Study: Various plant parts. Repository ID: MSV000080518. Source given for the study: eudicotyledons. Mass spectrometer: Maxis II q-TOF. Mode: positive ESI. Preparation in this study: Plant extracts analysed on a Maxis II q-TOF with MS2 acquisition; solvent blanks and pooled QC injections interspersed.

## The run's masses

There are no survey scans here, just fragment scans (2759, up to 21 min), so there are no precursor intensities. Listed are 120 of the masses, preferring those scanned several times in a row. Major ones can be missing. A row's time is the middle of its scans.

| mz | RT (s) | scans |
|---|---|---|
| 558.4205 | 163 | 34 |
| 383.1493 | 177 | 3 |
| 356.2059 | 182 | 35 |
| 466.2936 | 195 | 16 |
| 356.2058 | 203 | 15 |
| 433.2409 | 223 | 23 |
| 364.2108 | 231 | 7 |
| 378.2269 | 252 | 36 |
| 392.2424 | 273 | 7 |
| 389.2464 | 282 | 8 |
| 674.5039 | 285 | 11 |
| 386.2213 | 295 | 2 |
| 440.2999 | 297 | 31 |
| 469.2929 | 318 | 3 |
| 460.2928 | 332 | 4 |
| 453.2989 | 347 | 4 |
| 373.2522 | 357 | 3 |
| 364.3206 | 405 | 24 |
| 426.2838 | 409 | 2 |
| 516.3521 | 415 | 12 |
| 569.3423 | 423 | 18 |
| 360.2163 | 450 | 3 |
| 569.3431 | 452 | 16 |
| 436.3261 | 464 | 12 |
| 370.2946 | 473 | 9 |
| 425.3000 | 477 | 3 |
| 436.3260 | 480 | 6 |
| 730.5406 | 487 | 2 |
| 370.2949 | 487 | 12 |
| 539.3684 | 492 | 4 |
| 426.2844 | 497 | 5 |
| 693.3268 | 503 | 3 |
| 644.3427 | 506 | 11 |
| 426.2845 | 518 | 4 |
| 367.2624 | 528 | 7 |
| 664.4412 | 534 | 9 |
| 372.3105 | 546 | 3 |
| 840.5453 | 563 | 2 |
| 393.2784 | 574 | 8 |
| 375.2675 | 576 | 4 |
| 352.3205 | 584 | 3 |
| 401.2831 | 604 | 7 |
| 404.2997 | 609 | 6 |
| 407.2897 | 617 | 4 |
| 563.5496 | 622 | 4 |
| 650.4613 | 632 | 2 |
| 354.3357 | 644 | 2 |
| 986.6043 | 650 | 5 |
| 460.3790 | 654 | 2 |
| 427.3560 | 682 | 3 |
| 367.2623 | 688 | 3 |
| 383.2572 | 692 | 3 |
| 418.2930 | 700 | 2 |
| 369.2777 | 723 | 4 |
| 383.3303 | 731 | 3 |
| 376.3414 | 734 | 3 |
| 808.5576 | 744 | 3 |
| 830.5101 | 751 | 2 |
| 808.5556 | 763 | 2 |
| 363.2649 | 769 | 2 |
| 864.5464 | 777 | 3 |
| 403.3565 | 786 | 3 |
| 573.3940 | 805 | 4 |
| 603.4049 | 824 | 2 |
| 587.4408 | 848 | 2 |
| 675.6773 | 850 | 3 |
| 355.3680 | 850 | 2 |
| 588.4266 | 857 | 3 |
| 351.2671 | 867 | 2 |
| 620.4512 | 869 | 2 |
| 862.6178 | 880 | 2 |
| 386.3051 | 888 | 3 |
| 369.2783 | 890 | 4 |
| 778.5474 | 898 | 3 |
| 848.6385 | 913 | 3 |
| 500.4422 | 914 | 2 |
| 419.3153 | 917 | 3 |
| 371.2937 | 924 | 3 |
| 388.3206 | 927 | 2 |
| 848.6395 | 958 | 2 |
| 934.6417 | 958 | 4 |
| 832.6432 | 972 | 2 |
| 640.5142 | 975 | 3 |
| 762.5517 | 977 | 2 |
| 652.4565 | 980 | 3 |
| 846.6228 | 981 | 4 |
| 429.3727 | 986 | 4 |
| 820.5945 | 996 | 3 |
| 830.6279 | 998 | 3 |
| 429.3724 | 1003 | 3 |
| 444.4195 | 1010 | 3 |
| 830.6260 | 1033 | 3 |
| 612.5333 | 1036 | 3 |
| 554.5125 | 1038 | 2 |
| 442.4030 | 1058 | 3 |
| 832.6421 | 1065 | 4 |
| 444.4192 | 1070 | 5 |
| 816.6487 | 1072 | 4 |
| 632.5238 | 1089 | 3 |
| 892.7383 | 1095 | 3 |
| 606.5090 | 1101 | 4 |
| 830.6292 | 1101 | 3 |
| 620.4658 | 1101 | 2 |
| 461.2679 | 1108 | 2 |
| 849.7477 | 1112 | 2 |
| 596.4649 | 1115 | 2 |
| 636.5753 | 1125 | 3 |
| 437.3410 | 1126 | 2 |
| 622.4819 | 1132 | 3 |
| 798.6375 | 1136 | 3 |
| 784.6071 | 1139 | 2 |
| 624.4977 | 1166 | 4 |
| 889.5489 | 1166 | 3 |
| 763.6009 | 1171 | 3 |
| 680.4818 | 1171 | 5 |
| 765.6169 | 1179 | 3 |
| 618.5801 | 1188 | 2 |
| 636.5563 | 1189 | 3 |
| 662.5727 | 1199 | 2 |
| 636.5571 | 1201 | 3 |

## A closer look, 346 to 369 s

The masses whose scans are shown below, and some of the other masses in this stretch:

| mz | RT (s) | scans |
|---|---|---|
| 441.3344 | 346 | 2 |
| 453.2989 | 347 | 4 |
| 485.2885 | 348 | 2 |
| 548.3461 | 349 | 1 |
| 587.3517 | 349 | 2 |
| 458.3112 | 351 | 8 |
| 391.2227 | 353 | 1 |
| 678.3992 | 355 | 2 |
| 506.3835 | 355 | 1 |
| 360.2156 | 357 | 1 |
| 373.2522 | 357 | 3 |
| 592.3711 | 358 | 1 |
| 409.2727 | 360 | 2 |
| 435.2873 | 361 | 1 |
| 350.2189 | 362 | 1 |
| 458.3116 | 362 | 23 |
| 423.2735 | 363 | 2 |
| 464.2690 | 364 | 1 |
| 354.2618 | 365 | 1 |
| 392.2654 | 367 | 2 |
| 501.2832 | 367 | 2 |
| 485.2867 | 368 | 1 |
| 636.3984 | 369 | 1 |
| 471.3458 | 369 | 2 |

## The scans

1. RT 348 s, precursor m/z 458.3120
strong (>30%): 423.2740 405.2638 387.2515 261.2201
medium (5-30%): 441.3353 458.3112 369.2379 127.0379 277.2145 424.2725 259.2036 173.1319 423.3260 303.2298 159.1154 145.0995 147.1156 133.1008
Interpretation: C24H44NO7+; most likely C24H40O7 as [M+NH4]+. No structure assigned. Confidence 0.79.
Peak assignments: 127.0379: C6H7O3+ | 159.1154: C12H15+ | 261.2201: C18H29O+ (C6H15NO6 lost) | 277.2145: C18H29O2+ (C6H15NO5 lost) | 387.2515: C24H35O4+ | 405.2638: C24H37O5+ (2 H2O + NH3 lost) | 423.2740: C24H39O6+ (H2O + NH3 lost) | 458.3112: precursor

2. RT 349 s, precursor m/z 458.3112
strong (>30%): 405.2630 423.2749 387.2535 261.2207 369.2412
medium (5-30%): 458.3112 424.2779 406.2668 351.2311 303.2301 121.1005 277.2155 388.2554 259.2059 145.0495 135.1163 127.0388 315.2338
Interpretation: C24H44NO7+; most likely C24H40O7 as [M+NH4]+. No structure assigned.

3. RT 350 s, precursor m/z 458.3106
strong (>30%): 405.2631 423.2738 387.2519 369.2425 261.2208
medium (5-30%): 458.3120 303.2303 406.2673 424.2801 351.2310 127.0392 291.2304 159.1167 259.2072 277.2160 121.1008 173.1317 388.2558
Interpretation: C24H44NO7+; most likely C24H40O7 as [M+NH4]+. No structure assigned. Confidence 0.82.
Peak assignments: 127.0392: C6H7O3+ | 159.1167: C12H15+ | 261.2208: C18H29O+ (C6H15NO6 lost) | 277.2160: C18H29O2+ (C6H15NO5 lost) | 291.2304: C19H31O2+ (C5H13NO5 lost) | 369.2425: C24H33O3+ | 387.2519: C24H35O4+ | 405.2631: C24H37O5+ (2 H2O + NH3 lost) | 423.2738: C24H39O6+ (H2O + NH3 lost) | 458.3120: precursor

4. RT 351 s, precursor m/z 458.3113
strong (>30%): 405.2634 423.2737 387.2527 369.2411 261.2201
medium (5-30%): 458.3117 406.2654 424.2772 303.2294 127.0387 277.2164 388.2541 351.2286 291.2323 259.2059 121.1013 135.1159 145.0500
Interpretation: C24H44NO7+; most likely C24H40O7 as [M+NH4]+. No structure assigned. Confidence 0.82.
Peak assignments: 127.0387: C6H7O3+ | 145.0500: C6H9O4+ | 261.2201: C18H29O+ (C6H15NO6 lost) | 277.2164: C18H29O2+ (C6H15NO5 lost) | 369.2411: C24H33O3+ | 387.2527: C24H35O4+ | 405.2634: C24H37O5+ (2 H2O + NH3 lost) | 423.2737: C24H39O6+ (H2O + NH3 lost) | 458.3117: precursor

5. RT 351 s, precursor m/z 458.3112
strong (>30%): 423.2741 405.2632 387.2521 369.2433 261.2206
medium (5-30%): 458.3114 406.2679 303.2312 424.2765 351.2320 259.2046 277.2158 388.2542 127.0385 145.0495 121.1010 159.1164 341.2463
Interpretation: C24H44NO7+; most likely C24H40O7 as [M+NH4]+. No structure assigned. Confidence 0.82.
Peak assignments: 127.0385: C6H7O3+ | 145.0495: C6H9O4+ | 159.1164: C12H15+ | 261.2206: C18H29O+ (C6H15NO6 lost) | 277.2158: C18H29O2+ (C6H15NO5 lost) | 341.2463: C23H33O2+ | 387.2521: C24H35O4+ | 405.2632: C24H37O5+ (2 H2O + NH3 lost) | 423.2741: C24H39O6+ (H2O + NH3 lost) | 458.3114: precursor

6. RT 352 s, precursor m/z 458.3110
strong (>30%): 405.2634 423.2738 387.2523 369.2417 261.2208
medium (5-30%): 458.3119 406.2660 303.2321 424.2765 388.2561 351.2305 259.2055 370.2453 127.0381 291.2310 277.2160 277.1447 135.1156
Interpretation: C24H44NO7+; most likely C24H40O7 as [M+NH4]+. No structure assigned. Confidence 0.82.
Peak assignments: 127.0381: C6H7O3+ | 261.2208: C18H29O+ (C6H15NO6 lost) | 277.2160: C18H29O2+ (C6H15NO5 lost) | 291.2310: C19H31O2+ (C5H13NO5 lost) | 369.2417: C24H33O3+ | 387.2523: C24H35O4+ | 405.2634: C24H37O5+ (2 H2O + NH3 lost) | 423.2738: C24H39O6+ (H2O + NH3 lost) | 458.3119: precursor

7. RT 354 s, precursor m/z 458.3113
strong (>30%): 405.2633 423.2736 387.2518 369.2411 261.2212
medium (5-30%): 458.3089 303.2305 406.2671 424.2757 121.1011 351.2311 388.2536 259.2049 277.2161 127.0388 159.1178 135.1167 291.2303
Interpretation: C24H44NO7+; most likely C24H40O7 as [M+NH4]+. No structure assigned. Confidence 0.82.
Peak assignments: 127.0388: C6H7O3+ | 261.2212: C18H29O+ (C6H15NO6 lost) | 277.2161: C18H29O2+ (C6H15NO5 lost) | 291.2303: C19H31O2+ (C5H13NO5 lost) | 369.2411: C24H33O3+ | 387.2518: C24H35O4+ | 405.2633: C24H37O5+ (2 H2O + NH3 lost) | 423.2736: C24H39O6+ (H2O + NH3 lost) | 458.3089: precursor

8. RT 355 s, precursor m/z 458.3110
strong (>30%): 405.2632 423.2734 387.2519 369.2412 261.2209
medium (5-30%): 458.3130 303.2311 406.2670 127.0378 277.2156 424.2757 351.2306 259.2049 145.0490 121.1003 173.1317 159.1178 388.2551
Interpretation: C24H44NO7+; most likely C24H40O7 as [M+NH4]+. No structure assigned. Confidence 0.82.
Peak assignments: 127.0378: C6H7O3+ | 145.0490: C6H9O4+ | 261.2209: C18H29O+ (C6H15NO6 lost) | 277.2156: C18H29O2+ (C6H15NO5 lost) | 369.2412: C24H33O3+ | 387.2519: C24H35O4+ | 405.2632: C24H37O5+ (2 H2O + NH3 lost) | 423.2734: C24H39O6+ (H2O + NH3 lost) | 458.3130: precursor

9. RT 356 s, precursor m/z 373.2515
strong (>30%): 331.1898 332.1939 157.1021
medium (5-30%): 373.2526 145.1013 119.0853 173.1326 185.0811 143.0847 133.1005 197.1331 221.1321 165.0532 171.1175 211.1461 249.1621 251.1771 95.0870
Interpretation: Small ions: 145.1013 C11H13+, 143.0847 C11H11+, 119.0853 C9H11+.

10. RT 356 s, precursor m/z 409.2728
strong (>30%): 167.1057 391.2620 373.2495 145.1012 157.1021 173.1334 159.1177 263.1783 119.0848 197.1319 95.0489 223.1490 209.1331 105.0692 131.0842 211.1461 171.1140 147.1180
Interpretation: The ion is C27H37O3+. This scan alone may not settle the call. Confidence 0.95.
Peak assignments: 95.0489: C6H7O+ | 105.0692: C8H9+ | 119.0848: C9H11+ | 131.0842: C10H11+ | 145.1012: C11H13+ | 167.1057: C10H15O2+ | 197.1319: C15H17+ | 263.1783: C20H23+ (C7H14O3 lost) | 373.2495: C27H33O+ (2 H2O lost) | 391.2620: C27H35O2+ (H2O lost)

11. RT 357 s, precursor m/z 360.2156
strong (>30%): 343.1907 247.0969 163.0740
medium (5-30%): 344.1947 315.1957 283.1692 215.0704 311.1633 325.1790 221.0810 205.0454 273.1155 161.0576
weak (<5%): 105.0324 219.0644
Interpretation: C21H30NO4+; most likely C21H26O4 as [M+NH4]+. No structure assigned. Confidence 0.91.
Peak assignments: 105.0324: C7H5O+ | 163.0740: C10H11O2+ (C11H19NO2 lost) | 215.0704: C13H11O3+ (C8H19NO lost) | 219.0644: C12H11O4+ (C9H19N lost) | 221.0810: C12H13O4+ (C9H17N lost) | 283.1692: C19H23O2+ (C2H7NO2 lost) | 311.1633: C20H23O3+ | 315.1957: C20H27O3+ (CH3NO lost) | 325.1790: C21H25O3+ (H2O + NH3 lost) | 343.1907: C21H27O4+ (NH3 lost)

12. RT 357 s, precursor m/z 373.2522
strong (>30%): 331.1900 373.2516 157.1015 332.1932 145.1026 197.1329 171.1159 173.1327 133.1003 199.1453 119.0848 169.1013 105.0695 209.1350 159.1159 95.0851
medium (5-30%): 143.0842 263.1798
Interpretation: Small ions: 171.1159 C13H15+, 169.1013 C13H13+, 159.1159 C12H15+, 119.0848 C9H11+, 105.0695 C8H9+, 95.0851 C7H11+.

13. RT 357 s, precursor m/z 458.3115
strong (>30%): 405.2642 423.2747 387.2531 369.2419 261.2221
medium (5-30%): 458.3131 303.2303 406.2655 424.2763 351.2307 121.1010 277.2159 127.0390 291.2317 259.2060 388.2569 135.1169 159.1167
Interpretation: C24H44NO7+; most likely C24H40O7 as [M+NH4]+. No structure assigned.

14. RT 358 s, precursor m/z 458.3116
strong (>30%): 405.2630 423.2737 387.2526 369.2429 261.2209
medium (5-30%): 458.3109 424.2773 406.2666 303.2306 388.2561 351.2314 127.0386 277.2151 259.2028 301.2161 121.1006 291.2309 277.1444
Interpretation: C24H44NO7+; most likely C24H40O7 as [M+NH4]+. No structure assigned. Confidence 0.82.
Peak assignments: 127.0386: C6H7O3+ | 261.2209: C18H29O+ (C6H15NO6 lost) | 277.2151: C18H29O2+ (C6H15NO5 lost) | 291.2309: C19H31O2+ (C5H13NO5 lost) | 387.2526: C24H35O4+ | 405.2630: C24H37O5+ (2 H2O + NH3 lost) | 423.2737: C24H39O6+ (H2O + NH3 lost) | 458.3109: precursor

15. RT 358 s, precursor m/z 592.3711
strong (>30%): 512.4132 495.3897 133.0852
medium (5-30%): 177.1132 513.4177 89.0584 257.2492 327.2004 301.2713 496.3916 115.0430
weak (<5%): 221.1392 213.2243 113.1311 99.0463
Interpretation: Best ion formula, uncertain: C26H58NO11S+.

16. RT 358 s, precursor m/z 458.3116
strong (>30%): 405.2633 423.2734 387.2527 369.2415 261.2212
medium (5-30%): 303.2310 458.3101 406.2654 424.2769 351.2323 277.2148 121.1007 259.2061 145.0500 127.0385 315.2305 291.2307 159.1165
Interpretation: C24H44NO7+; most likely C24H40O7 as [M+NH4]+. No structure assigned. Confidence 0.82.
Peak assignments: 127.0385: C6H7O3+ | 145.0500: C6H9O4+ | 159.1165: C12H15+ | 261.2212: C18H29O+ (C6H15NO6 lost) | 277.2148: C18H29O2+ (C6H15NO5 lost) | 291.2307: C19H31O2+ (C5H13NO5 lost) | 315.2305: C21H31O2+ | 369.2415: C24H33O3+ | 387.2527: C24H35O4+ | 405.2633: C24H37O5+ (2 H2O + NH3 lost) | 423.2734: C24H39O6+ (H2O + NH3 lost) | 458.3101: precursor

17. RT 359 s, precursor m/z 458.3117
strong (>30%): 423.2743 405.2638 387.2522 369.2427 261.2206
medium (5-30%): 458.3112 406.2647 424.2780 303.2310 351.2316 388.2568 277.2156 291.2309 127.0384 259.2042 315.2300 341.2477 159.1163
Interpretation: C24H44NO7+; most likely C24H40O7 as [M+NH4]+. No structure assigned. Confidence 0.82.
Peak assignments: 127.0384: C6H7O3+ | 159.1163: C12H15+ | 261.2206: C18H29O+ (C6H15NO6 lost) | 277.2156: C18H29O2+ (C6H15NO5 lost) | 291.2309: C19H31O2+ (C5H13NO5 lost) | 315.2300: C21H31O2+ | 341.2477: C23H33O2+ | 369.2427: C24H33O3+ | 387.2522: C24H35O4+ | 405.2638: C24H37O5+ (2 H2O + NH3 lost) | 423.2743: C24H39O6+ (H2O + NH3 lost) | 458.3112: precursor

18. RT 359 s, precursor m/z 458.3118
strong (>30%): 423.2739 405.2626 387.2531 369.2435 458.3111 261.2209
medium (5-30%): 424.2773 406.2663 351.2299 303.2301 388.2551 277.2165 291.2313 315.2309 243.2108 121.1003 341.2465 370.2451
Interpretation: C24H44NO7+; most likely C24H40O7 as [M+NH4]+. No structure assigned. Confidence 0.82.
Peak assignments: 243.2108: C18H27+ | 261.2209: C18H29O+ (C6H15NO6 lost) | 277.2165: C18H29O2+ (C6H15NO5 lost) | 291.2313: C19H31O2+ (C5H13NO5 lost) | 315.2309: C21H31O2+ | 341.2465: C23H33O2+ | 387.2531: C24H35O4+ | 405.2626: C24H37O5+ (2 H2O + NH3 lost) | 423.2739: C24H39O6+ (H2O + NH3 lost) | 458.3111: precursor

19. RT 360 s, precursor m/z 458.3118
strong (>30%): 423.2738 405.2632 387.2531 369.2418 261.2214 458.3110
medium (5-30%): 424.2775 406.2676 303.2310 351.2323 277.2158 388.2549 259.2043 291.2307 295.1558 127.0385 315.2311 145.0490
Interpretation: C24H44NO7+; most likely C24H40O7 as [M+NH4]+. No structure assigned. Confidence 0.82.
Peak assignments: 127.0385: C6H7O3+ | 145.0490: C6H9O4+ | 261.2214: C18H29O+ (C6H15NO6 lost) | 277.2158: C18H29O2+ (C6H15NO5 lost) | 291.2307: C19H31O2+ (C5H13NO5 lost) | 315.2311: C21H31O2+ | 369.2418: C24H33O3+ | 387.2531: C24H35O4+ | 405.2632: C24H37O5+ (2 H2O + NH3 lost) | 423.2738: C24H39O6+ (H2O + NH3 lost) | 458.3110: precursor

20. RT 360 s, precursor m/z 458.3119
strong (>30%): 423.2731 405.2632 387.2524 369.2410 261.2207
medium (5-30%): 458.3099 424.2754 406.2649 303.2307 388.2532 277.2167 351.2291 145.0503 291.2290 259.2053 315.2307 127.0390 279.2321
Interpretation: C24H44NO7+; most likely C24H40O7 as [M+NH4]+. No structure assigned. Confidence 0.82.
Peak assignments: 127.0390: C6H7O3+ | 261.2207: C18H29O+ (C6H15NO6 lost) | 279.2321: C18H31O2+ (C6H13NO5 lost) | 315.2307: C21H31O2+ | 369.2410: C24H33O3+ | 387.2524: C24H35O4+ | 405.2632: C24H37O5+ (2 H2O + NH3 lost) | 423.2731: C24H39O6+ (H2O + NH3 lost) | 458.3099: precursor

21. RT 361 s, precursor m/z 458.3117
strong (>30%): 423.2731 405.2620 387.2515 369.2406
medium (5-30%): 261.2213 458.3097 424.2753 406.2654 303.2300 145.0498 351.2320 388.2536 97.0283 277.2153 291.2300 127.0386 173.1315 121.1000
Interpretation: C24H44NO7+; most likely C24H40O7 as [M+NH4]+. No structure assigned. Confidence 0.82.
Peak assignments: 97.0283: C5H5O2+ | 127.0386: C6H7O3+ | 145.0498: C6H9O4+ | 261.2213: C18H29O+ (C6H15NO6 lost) | 277.2153: C18H29O2+ (C6H15NO5 lost) | 291.2300: C19H31O2+ (C5H13NO5 lost) | 369.2406: C24H33O3+ | 387.2515: C24H35O4+ | 405.2620: C24H37O5+ (2 H2O + NH3 lost) | 423.2731: C24H39O6+ (H2O + NH3 lost) | 458.3097: precursor

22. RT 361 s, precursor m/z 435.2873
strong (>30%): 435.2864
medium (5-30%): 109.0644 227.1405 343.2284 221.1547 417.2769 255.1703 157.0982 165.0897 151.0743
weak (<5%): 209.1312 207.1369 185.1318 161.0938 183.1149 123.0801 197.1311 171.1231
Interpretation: Losses from the precursor: H2O to 417.2769. Small ions: 171.1231 C7H15N4O+, 123.0801 C8H11O+, 109.0644 C7H9O+.

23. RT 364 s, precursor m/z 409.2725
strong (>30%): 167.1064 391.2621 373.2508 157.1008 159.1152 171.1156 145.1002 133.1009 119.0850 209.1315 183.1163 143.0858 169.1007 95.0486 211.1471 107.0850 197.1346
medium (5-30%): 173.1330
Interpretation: The ion is C27H37O3+. Confidence 0.97.
Peak assignments: 95.0486: C6H7O+ | 107.0850: C8H11+ | 119.0850: C9H11+ | 143.0858: C11H11+ | 145.1002: C11H13+ | 157.1008: C12H13+ | 167.1064: C10H15O2+ | 169.1007: C13H13+ | 171.1156: C13H15+ | 183.1163: C14H15+ | 209.1315: C16H17+ | 211.1471: C16H19+ (C11H18O3 lost) | 373.2508: C27H33O+ (2 H2O lost) | 391.2621: C27H35O2+ (H2O lost)

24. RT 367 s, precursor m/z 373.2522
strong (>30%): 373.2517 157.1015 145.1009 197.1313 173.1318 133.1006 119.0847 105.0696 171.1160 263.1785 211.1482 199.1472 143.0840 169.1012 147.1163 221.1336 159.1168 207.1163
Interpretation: Small ions: 171.1160 C13H15+, 169.1012 C13H13+, 159.1168 C12H15+, 145.1009 C11H13+, 119.0847 C9H11+, 105.0696 C8H9+. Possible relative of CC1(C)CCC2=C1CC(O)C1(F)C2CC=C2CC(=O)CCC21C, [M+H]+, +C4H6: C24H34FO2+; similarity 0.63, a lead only.

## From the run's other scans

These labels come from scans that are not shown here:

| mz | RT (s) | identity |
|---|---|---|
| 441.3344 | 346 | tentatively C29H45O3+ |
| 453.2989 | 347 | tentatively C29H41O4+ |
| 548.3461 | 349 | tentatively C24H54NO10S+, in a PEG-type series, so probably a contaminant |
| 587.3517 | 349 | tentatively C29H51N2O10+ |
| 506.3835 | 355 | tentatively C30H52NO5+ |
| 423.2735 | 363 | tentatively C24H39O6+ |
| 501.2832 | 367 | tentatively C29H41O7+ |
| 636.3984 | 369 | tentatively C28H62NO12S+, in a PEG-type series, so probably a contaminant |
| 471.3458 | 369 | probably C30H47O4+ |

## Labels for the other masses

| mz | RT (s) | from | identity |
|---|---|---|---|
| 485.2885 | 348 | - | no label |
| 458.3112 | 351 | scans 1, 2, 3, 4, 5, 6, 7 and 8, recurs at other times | probably C24H40O7 [M+NH4]+ (perhaps background, or a peak's tail) |
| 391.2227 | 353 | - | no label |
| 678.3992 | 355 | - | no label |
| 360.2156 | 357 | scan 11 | probably C21H26O4 [M+NH4]+ |
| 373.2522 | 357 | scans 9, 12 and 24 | no label |
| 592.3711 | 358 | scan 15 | tentatively C26H58NO11S+, in a PEG-type series, so probably a contaminant |
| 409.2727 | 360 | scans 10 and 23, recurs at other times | probably C27H37O3+ (perhaps background, or a peak's tail) |
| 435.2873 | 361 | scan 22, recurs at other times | no label (perhaps background, or a peak's tail) |
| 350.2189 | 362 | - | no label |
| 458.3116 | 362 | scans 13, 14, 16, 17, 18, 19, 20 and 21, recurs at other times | probably C24H40O7 [M+NH4]+ (perhaps background, or a peak's tail) |
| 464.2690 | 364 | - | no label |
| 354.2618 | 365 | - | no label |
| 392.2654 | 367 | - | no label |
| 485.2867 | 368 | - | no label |